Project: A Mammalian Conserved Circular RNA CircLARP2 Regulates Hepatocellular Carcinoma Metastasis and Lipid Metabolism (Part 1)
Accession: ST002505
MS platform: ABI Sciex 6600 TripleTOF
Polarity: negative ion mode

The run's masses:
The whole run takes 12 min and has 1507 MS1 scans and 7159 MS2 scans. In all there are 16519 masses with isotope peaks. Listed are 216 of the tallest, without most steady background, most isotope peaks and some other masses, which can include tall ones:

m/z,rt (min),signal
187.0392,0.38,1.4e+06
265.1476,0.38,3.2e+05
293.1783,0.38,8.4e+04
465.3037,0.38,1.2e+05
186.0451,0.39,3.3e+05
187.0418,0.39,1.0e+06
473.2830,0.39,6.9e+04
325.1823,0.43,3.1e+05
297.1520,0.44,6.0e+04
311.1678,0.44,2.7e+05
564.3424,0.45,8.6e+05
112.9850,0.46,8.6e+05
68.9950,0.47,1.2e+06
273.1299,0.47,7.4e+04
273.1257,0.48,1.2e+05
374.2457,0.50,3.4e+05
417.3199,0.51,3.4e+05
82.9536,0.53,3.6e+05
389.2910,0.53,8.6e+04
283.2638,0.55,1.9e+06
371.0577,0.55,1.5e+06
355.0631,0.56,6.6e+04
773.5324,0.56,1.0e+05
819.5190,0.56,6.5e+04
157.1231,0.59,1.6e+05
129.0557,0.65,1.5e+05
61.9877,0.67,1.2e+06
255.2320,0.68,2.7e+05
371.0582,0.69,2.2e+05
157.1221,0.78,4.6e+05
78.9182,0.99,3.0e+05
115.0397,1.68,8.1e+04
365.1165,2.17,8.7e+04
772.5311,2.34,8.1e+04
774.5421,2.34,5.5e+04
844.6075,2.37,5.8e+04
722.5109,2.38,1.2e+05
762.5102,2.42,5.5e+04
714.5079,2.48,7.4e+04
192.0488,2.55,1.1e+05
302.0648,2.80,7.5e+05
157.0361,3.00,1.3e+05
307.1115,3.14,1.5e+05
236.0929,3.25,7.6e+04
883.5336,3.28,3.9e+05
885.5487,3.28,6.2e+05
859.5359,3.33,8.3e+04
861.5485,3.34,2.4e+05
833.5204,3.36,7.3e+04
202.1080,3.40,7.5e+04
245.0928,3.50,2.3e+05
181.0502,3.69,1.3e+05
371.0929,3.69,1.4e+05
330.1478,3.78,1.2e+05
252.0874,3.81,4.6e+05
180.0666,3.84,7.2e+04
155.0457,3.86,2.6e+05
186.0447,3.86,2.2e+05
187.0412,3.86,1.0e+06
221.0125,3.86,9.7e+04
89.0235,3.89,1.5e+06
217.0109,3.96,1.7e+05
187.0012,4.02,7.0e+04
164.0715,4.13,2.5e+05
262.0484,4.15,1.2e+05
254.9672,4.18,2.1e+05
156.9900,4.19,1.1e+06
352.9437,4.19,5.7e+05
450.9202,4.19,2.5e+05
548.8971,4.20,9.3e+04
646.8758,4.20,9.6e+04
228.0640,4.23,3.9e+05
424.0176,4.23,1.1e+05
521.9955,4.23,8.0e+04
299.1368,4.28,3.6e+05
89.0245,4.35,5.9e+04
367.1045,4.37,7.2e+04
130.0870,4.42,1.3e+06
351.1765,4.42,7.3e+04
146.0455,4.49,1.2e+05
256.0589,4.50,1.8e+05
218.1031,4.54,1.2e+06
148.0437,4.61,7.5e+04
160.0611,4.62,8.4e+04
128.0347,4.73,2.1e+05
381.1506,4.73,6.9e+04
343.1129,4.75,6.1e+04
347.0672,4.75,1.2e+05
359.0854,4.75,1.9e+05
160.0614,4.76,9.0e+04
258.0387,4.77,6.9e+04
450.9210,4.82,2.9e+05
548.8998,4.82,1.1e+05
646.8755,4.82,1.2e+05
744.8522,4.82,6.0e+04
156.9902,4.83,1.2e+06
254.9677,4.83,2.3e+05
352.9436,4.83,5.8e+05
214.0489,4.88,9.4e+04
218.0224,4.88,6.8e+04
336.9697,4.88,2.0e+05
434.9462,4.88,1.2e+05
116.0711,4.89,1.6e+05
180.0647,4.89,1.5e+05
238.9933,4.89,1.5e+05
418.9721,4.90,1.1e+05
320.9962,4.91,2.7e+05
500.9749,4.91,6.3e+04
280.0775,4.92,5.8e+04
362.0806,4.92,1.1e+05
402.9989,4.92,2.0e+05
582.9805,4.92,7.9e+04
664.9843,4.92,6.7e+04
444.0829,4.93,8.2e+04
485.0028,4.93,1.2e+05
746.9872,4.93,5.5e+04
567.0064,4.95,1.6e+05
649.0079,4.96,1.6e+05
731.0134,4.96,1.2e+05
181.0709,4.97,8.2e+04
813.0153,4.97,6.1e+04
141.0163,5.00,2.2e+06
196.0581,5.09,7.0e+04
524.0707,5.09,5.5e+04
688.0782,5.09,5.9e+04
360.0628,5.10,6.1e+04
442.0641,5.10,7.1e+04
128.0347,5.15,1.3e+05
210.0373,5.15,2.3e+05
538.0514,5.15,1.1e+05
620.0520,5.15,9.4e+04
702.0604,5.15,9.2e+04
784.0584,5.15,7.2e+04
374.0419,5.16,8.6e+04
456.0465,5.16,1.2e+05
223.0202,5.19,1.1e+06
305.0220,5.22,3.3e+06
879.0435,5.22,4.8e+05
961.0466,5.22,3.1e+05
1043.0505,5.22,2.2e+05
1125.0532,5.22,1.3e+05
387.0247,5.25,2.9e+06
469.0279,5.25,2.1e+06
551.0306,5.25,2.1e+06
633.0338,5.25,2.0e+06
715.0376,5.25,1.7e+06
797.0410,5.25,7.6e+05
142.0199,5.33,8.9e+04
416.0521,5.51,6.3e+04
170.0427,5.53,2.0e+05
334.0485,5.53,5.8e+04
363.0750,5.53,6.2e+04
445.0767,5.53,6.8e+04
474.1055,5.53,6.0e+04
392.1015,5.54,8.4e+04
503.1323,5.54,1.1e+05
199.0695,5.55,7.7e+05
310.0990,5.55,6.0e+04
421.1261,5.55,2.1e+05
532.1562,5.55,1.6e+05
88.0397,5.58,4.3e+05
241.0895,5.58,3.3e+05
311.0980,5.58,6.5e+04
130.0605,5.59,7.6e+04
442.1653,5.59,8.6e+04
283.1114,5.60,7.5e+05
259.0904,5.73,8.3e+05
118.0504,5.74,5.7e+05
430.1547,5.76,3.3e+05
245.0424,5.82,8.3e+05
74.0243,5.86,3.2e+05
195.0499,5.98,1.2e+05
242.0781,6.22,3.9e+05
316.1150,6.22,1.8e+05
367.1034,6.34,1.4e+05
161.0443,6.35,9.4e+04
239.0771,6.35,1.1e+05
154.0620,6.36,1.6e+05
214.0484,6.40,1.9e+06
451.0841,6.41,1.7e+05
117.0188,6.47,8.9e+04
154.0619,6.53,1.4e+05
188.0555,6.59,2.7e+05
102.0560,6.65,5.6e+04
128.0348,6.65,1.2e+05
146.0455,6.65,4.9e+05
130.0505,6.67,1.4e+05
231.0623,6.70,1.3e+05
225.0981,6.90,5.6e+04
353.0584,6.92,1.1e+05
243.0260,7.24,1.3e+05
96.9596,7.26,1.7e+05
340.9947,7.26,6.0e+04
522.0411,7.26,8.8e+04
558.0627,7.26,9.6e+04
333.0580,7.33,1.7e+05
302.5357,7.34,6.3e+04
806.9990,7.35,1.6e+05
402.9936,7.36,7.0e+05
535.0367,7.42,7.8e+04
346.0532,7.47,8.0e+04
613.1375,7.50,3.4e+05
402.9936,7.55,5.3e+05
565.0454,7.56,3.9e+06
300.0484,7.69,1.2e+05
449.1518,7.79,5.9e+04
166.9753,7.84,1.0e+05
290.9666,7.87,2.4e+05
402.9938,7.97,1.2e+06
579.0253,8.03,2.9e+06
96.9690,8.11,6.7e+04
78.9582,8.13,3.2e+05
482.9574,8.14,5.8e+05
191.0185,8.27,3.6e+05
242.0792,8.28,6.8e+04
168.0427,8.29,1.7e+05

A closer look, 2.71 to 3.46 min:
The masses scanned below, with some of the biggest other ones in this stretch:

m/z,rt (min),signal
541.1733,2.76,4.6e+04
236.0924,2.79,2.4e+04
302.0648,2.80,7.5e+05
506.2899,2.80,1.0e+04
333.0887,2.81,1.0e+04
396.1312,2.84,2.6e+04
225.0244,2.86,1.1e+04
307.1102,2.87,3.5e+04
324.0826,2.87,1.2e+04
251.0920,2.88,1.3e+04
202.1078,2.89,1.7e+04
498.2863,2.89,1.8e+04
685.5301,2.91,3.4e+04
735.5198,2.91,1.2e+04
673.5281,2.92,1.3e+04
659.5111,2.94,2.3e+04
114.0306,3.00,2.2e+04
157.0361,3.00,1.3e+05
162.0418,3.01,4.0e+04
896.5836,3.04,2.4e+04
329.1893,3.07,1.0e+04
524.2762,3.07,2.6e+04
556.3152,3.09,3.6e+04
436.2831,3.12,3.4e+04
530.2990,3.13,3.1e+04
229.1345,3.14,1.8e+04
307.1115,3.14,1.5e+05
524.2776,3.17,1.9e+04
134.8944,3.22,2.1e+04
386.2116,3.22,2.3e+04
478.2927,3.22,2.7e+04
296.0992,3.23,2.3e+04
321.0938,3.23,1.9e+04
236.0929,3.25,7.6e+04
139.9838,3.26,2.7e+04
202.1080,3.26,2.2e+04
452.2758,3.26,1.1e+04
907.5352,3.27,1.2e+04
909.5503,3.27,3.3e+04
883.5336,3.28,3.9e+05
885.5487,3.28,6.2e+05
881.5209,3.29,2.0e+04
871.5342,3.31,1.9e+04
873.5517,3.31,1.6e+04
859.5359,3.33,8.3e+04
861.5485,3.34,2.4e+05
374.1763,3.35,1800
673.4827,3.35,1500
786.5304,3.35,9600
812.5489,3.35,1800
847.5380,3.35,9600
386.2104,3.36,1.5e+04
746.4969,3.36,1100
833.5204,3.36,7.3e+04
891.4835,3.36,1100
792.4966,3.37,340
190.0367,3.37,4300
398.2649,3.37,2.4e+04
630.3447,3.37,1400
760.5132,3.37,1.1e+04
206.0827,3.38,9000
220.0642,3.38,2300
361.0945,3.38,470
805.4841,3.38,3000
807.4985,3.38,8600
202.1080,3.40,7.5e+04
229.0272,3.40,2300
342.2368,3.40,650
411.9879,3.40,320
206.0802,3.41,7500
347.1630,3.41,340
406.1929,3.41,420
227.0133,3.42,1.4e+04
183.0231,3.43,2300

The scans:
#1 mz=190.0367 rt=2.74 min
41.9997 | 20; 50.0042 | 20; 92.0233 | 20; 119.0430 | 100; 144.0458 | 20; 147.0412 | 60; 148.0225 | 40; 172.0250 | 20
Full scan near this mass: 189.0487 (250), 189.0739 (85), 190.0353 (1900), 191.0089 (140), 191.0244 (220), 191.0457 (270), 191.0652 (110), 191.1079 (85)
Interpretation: Tentative composition C7H4N5O2-. A better scan would help confirm this. Much of the strong signal is not assigned to this ion.

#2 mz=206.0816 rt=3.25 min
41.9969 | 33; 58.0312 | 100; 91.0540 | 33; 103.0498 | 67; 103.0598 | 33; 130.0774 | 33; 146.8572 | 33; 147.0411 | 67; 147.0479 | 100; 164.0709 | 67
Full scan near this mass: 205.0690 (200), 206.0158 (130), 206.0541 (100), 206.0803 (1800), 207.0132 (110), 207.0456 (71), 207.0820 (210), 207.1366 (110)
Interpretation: The ion is C11H12NO3-. Much of the strong signal is not assigned to this ion.

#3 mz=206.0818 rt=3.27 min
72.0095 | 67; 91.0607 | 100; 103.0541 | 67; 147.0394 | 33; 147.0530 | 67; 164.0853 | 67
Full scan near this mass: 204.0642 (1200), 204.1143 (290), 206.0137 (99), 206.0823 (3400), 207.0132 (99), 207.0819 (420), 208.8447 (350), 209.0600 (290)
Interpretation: The ion is C11H12NO3-. Much of the strong signal is not assigned to this ion.

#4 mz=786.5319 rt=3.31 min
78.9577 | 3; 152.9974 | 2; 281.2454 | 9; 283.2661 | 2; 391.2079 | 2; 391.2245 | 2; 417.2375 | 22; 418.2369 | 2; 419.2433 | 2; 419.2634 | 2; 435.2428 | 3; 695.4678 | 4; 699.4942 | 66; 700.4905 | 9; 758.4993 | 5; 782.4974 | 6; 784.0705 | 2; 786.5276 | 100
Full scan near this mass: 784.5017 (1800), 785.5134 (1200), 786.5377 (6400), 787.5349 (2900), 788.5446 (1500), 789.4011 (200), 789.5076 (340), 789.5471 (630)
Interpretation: The ion is C42H77NO10P-.
Fragment ions: 786.5276: precursor | 758.4993: C40H73NO10P- loss of C2H4 | 700.4905: C38H71NO8P- loss of C4H6O2 | 699.4942: C39H72O8P- loss of C3H5NO2 | 281.2454: C18H33O2- | 78.9577: O3P-

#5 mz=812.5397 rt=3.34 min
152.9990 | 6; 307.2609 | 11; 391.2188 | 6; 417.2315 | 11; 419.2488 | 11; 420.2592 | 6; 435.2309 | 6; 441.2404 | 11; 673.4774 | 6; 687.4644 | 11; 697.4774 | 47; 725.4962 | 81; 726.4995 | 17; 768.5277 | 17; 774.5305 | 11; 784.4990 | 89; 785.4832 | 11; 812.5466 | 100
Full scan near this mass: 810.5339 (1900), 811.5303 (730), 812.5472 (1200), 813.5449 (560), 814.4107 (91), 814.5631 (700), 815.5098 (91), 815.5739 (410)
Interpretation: Tentative composition C44H77NO10P-. What was isolated is the M+2 isotope of that ion.

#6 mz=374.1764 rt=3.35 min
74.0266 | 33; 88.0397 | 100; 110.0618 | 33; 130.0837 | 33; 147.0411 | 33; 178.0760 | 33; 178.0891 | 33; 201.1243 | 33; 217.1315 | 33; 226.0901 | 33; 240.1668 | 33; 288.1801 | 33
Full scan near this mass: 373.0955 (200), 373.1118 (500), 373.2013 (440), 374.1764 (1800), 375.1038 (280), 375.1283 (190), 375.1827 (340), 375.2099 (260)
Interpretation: Ion C16H28N3O5S-, likely [M-H]- of C16H29N3O5S; structure open. A better scan would help confirm this.
Possible structures for C16H29N3O5S [M-H]- (probability): CSCCC(NC(C)=O)C(=O)NC(CC(C)C)C(=O)NC(C)C(=O)O (in silico), p=0.12 | CCC(C)C(NC(=O)C(CCSC)NC(C)=O)C(=O)NC(C)C(=O)O (in silico), p=0.04 | something else, p=0.84
Fragment ions: 288.1801: C14H26NO5- loss of C2H2N2S | 226.0901: C11H16NO2S- | 201.1243: C9H17N2O3- | 178.0891: C7H16NO2S- | 147.0411: C4H7N2O4- | 110.0618: C6H8NO- | 88.0397: C3H6NO2-

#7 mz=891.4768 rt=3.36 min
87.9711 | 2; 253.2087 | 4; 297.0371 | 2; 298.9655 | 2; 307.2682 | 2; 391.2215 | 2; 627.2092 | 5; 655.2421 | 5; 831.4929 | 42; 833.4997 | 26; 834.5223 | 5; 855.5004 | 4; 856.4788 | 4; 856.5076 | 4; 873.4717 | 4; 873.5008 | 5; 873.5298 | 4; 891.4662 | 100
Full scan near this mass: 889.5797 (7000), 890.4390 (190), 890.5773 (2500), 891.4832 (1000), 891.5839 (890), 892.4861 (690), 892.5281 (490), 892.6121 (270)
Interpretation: Tentative composition C45H77ClO13P-. This ion alone may not settle the call. The spectrum may be mixed.

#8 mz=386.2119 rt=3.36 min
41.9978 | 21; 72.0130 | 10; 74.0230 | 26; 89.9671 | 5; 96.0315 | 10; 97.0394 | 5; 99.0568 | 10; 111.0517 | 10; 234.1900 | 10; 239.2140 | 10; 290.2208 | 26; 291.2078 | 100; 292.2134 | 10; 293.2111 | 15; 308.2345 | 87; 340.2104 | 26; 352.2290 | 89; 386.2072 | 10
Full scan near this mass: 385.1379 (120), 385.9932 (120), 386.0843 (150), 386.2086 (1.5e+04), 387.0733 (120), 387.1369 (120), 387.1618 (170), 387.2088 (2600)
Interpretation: Ion C18H32N3O4S-, likely [M-H]- of C18H33N3O4S; structure open. A better scan would help confirm this.
Fragment ions: 386.2072: precursor | 308.2345: C17H30N3O2- loss of CH2O2S | 290.2208: C17H28N3O- loss of CH4O3S | 239.2140: C14H27N2O- | 234.1900: C12H28NOS- | 99.0568: C4H7N2O- | 97.0394: C4H5N2O- | 74.0230: C2H4NO2- | 41.9978: CNO-

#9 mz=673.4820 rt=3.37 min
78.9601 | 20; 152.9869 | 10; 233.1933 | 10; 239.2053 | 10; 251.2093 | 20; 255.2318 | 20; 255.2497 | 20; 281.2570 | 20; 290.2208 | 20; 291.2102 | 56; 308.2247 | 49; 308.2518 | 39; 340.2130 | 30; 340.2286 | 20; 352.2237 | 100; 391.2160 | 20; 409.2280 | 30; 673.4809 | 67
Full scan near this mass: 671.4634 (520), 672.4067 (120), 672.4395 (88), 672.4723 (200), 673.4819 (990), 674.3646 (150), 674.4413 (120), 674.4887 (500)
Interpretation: Tentative composition C37H70O8P-.
Fragment ions: 673.4809: precursor | 255.2318: C16H31O2- | 78.9601: O3P-

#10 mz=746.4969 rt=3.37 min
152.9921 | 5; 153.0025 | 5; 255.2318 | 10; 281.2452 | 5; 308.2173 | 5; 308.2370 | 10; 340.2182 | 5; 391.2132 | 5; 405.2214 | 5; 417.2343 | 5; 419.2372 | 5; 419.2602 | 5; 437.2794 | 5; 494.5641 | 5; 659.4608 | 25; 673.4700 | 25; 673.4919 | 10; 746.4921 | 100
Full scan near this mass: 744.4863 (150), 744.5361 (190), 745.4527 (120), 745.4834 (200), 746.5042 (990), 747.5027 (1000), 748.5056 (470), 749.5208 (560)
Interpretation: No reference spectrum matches. No confident formula.

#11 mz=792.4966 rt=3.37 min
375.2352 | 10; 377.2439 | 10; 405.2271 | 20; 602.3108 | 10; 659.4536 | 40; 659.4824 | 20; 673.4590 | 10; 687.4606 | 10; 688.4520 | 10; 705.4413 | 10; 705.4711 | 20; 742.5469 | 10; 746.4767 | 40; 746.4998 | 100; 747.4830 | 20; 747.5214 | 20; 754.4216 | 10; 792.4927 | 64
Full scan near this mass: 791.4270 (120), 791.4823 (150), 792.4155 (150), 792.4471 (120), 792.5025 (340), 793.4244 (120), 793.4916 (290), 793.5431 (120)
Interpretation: Tentative composition C40H75NO12P-. This ion alone may not settle the call. The spectrum may be mixed.

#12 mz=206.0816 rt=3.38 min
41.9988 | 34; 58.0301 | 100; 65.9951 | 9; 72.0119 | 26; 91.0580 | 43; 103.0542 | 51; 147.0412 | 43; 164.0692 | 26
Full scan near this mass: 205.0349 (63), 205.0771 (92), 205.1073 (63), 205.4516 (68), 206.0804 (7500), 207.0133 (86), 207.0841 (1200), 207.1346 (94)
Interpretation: Ion C11H12NO3-, likely [M-H]- of C11H13NO3; structure open.
Possible structures for C11H13NO3 [M-H]- (probability): N-acetylphenylalanine, CC(=O)NC(Cc1ccccc1)C(=O)O, p=0.34 | something else, p=0.66
Fragment ions: 103.0542: C8H7- | 58.0301: C2H4NO- | 41.9988: CNO-

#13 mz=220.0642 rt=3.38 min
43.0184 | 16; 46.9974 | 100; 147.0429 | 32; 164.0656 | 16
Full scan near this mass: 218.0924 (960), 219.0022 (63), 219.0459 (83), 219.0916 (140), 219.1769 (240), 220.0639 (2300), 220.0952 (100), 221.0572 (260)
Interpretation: Tentatively N-lactoyl-Methionine, CSCCC(NC(=O)C(C)O)C(=O)O (C8H15NO4S, [M-H]-). A better scan would help confirm this.
Possible structures for C8H15NO4S [M-H]- (probability): N-lactoyl-Methionine, CSCCC(NC(=O)C(C)O)C(=O)O, p=0.61 | something else, p=0.39
Fragment ions: 46.9974: CH3S- | 43.0184: C2H3O-

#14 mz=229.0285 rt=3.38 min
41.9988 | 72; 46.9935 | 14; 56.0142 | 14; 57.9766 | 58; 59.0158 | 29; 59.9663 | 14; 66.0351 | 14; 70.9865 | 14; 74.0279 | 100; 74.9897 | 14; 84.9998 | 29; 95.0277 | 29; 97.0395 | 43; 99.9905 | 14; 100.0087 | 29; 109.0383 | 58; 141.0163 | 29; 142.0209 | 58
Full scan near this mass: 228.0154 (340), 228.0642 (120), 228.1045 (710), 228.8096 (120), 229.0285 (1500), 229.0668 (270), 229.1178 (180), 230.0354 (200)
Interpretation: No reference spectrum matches. No confident formula. By mass alone: 66.0351 C4H4N-, 56.0142 C2H2NO-.

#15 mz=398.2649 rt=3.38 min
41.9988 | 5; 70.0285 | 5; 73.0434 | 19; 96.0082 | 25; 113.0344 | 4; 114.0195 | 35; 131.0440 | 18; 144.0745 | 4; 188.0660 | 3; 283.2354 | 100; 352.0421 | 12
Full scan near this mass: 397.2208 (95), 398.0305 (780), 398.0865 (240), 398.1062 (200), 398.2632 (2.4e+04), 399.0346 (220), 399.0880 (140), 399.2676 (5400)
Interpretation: The ion is C20H36N3O5-. Likely class: Carboxylic acids and derivatives.
Fragment ions: 283.2354: C16H31N2O2- | 114.0195: C4H4NO3- | 96.0082: C4H2NO2- | 70.0285: C3H4NO- | 41.9988: CNO-

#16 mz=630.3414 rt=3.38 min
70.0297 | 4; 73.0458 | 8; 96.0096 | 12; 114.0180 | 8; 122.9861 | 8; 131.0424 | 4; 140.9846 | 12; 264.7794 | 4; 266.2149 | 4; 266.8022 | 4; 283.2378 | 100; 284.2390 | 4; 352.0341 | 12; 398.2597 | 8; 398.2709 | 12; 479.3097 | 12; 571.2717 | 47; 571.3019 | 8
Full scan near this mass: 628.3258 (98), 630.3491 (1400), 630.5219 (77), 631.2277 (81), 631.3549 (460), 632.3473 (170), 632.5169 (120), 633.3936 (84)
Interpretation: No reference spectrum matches. No confident formula. By mass alone: 114.0180 C4H4NO3-, 96.0096 C4H2NO2-.

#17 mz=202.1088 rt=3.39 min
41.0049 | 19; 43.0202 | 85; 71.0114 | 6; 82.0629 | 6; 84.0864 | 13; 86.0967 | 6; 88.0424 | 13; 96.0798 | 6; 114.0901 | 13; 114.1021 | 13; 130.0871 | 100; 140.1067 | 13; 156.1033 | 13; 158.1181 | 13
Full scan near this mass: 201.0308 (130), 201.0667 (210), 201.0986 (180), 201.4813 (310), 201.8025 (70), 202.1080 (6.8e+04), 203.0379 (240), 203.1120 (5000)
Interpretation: The ion is C9H16NO4-.
Fragment ions: 158.1181: C8H16NO2- loss of CO2 | 156.1033: C8H14NO2- loss of CH2O2 | 140.1067: C8H14NO- loss of CH2O3 | 130.0871: C6H12NO2- loss of C3H4O2 | 86.0967: C5H12N- | 43.0202: C2H3O-

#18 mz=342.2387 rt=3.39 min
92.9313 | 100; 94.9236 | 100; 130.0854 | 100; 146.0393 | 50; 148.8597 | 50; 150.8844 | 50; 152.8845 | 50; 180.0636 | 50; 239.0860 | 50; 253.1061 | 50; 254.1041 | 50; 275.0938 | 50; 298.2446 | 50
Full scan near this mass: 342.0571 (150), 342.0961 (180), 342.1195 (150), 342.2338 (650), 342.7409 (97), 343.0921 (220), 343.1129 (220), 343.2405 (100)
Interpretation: The ion is C17H32N3O4-. A better scan would help confirm this. Much of the strong signal is not assigned to this ion.

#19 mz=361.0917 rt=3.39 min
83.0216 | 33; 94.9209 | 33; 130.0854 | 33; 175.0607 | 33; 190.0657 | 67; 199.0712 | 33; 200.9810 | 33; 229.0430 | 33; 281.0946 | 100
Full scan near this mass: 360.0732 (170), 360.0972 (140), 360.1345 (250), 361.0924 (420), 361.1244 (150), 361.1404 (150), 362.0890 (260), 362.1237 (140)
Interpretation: Tentative composition C18H17O8-. This ion alone may not settle the call. Much of the strong signal is not assigned to this ion. The spectrum may be mixed.

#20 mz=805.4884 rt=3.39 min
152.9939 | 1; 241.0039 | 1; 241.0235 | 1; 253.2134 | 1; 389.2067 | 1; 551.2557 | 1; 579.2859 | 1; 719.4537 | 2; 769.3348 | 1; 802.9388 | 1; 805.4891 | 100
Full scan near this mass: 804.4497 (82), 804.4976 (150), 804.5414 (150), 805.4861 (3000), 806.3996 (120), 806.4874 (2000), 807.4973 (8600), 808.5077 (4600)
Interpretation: Tentative composition C41H74O13P-.

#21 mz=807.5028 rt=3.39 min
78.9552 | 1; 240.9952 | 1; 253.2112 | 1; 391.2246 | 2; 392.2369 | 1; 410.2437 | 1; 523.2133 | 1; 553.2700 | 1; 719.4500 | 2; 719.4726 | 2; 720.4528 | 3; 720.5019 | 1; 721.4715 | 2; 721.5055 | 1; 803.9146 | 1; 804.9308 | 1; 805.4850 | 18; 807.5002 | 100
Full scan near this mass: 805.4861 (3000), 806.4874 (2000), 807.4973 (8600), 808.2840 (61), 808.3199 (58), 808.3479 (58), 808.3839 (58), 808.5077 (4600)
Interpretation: Tentative composition C41H76O13P-. A better scan would help confirm this.

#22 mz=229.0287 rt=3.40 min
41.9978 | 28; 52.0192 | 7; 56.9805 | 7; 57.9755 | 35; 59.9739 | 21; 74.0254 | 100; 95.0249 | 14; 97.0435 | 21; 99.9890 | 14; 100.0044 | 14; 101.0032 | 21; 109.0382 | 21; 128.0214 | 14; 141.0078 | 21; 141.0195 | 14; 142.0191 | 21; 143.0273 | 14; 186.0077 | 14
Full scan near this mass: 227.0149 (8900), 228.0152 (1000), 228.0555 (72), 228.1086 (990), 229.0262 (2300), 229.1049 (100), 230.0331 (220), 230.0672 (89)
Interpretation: Tentative composition C8H9N2O4S-.
Fragment ions: 143.0273: C5H7N2OS- loss of C3H2O3 | 141.0195: C6H5O4- loss of C2H4N2S | 100.0044: C3H2NO3- | 95.0249: C4H3N2O- | 74.0254: C2H4NO2- | 57.9755: CNS- | 56.9805: C2HS- | 52.0192: C3H2N- | 41.9978: CNO-

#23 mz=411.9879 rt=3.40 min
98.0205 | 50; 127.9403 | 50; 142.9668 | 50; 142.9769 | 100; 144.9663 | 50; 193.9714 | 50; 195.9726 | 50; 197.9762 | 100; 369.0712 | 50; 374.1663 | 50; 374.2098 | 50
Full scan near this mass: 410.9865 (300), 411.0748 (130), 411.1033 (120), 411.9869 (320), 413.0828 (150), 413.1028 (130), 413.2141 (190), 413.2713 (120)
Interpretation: Reads as inorganic or metal-containing ion. The spectrum may be mixed.

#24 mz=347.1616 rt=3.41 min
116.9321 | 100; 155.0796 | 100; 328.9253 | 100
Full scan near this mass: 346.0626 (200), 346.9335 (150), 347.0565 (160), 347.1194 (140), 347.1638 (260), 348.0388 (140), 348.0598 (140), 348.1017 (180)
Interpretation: Tentative composition C18H23N2O5-. Much of the strong signal is not assigned to this ion. The spectrum may be mixed.

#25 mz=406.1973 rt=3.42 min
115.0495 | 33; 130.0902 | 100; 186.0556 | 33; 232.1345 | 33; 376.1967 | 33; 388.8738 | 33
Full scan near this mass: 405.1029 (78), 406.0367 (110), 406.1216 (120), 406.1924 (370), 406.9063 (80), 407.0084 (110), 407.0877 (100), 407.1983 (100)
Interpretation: Tentative composition C20H28N3O6-. Much of the strong signal is not assigned to this ion.

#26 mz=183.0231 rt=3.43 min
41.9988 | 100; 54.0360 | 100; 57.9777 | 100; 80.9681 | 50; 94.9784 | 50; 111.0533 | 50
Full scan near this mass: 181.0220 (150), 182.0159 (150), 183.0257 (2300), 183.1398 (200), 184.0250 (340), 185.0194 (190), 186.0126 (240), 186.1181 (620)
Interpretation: Tentative composition C7H7N2O2S-. This ion alone may not settle the call.

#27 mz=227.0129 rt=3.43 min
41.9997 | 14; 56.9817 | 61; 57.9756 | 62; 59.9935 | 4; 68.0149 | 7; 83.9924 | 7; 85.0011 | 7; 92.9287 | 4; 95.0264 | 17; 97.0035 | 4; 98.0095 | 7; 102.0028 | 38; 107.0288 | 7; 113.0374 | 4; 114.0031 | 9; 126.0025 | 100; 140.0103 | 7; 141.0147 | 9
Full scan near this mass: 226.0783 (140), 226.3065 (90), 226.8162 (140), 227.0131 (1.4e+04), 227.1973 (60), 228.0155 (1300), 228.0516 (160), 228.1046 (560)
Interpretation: Ion C8H7N2O4S-, likely [M-H]- of C8H8N2O4S; structure open.
Fragment ions: 126.0025: C5H4NOS- | 102.0028: C3H4NOS- | 97.0035: C3HN2O2- | 83.9924: C3H2NS- | 68.0149: C3H2NO- | 57.9756: CNS- | 56.9817: C2HS- | 41.9997: CNO-

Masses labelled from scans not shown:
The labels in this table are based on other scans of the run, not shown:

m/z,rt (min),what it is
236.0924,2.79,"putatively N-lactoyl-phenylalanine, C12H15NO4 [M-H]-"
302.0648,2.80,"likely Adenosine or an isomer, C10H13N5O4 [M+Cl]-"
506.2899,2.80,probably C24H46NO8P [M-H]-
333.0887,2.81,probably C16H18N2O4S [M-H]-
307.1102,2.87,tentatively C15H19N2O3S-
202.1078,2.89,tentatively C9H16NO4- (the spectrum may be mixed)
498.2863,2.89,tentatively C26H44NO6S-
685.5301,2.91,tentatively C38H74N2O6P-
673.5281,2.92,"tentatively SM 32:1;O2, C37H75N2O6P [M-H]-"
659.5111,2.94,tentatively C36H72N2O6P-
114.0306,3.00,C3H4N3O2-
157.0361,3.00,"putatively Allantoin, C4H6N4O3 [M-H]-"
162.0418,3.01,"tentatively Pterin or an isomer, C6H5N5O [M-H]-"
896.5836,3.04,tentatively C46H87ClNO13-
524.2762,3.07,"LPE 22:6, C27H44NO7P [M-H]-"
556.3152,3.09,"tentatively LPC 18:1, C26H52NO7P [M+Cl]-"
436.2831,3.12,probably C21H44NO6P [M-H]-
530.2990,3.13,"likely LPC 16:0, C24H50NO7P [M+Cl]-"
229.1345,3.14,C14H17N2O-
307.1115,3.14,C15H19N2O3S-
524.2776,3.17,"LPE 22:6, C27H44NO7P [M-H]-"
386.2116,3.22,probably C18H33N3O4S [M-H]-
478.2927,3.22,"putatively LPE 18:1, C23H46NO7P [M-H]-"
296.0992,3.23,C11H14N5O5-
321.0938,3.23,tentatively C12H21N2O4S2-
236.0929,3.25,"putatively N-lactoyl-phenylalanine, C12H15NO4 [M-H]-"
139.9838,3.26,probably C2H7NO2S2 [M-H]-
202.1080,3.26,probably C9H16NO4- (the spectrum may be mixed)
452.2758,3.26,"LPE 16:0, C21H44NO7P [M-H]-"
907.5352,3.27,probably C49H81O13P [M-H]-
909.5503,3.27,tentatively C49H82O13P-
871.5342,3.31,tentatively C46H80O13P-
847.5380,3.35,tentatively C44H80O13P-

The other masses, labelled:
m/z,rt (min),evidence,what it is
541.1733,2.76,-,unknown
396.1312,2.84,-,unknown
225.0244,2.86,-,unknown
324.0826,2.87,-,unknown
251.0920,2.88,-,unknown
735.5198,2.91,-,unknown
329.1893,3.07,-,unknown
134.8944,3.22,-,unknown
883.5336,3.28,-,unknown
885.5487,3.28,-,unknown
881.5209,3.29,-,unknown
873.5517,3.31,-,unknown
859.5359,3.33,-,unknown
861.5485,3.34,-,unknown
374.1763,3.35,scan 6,probably C16H29N3O5S [M-H]-
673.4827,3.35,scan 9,tentatively C37H70O8P-
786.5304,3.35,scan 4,C42H77NO10P-
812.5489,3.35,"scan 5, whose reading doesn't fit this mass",unknown
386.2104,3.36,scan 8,probably C18H33N3O4S [M-H]-
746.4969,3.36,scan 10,unknown
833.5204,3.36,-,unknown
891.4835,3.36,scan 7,tentatively C45H77ClO13P- (the spectrum may be mixed)
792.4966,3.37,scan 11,tentatively C40H75NO12P- (the spectrum may be mixed)
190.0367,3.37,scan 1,tentatively C7H4N5O2- (the spectrum may be mixed)
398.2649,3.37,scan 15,C20H36N3O5-
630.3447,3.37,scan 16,unknown
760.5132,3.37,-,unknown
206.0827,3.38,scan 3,probably C11H12NO3- (the spectrum may be mixed)
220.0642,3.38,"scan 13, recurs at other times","tentatively N-lactoyl-Methionine, C8H15NO4S [M-H]- (perhaps background, or a peak's tail)"
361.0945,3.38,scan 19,tentatively C18H17O8- (the spectrum may be mixed)
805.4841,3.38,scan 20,tentatively C41H74O13P-
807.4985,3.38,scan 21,tentatively C41H76O13P-
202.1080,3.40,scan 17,C9H16NO4-
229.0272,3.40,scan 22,tentatively C8H9N2O4S-
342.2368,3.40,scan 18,probably C17H32N3O4- (the spectrum may be mixed)
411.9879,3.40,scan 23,probably an inorganic or metal-containing ion
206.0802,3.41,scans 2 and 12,probably C11H13NO3 [M-H]-
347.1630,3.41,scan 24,tentatively C18H23N2O5- (the spectrum may be mixed)
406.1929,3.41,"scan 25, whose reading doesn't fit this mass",unknown
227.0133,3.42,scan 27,probably C8H8N2O4S [M-H]-
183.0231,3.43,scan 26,tentatively C7H7N2O2S-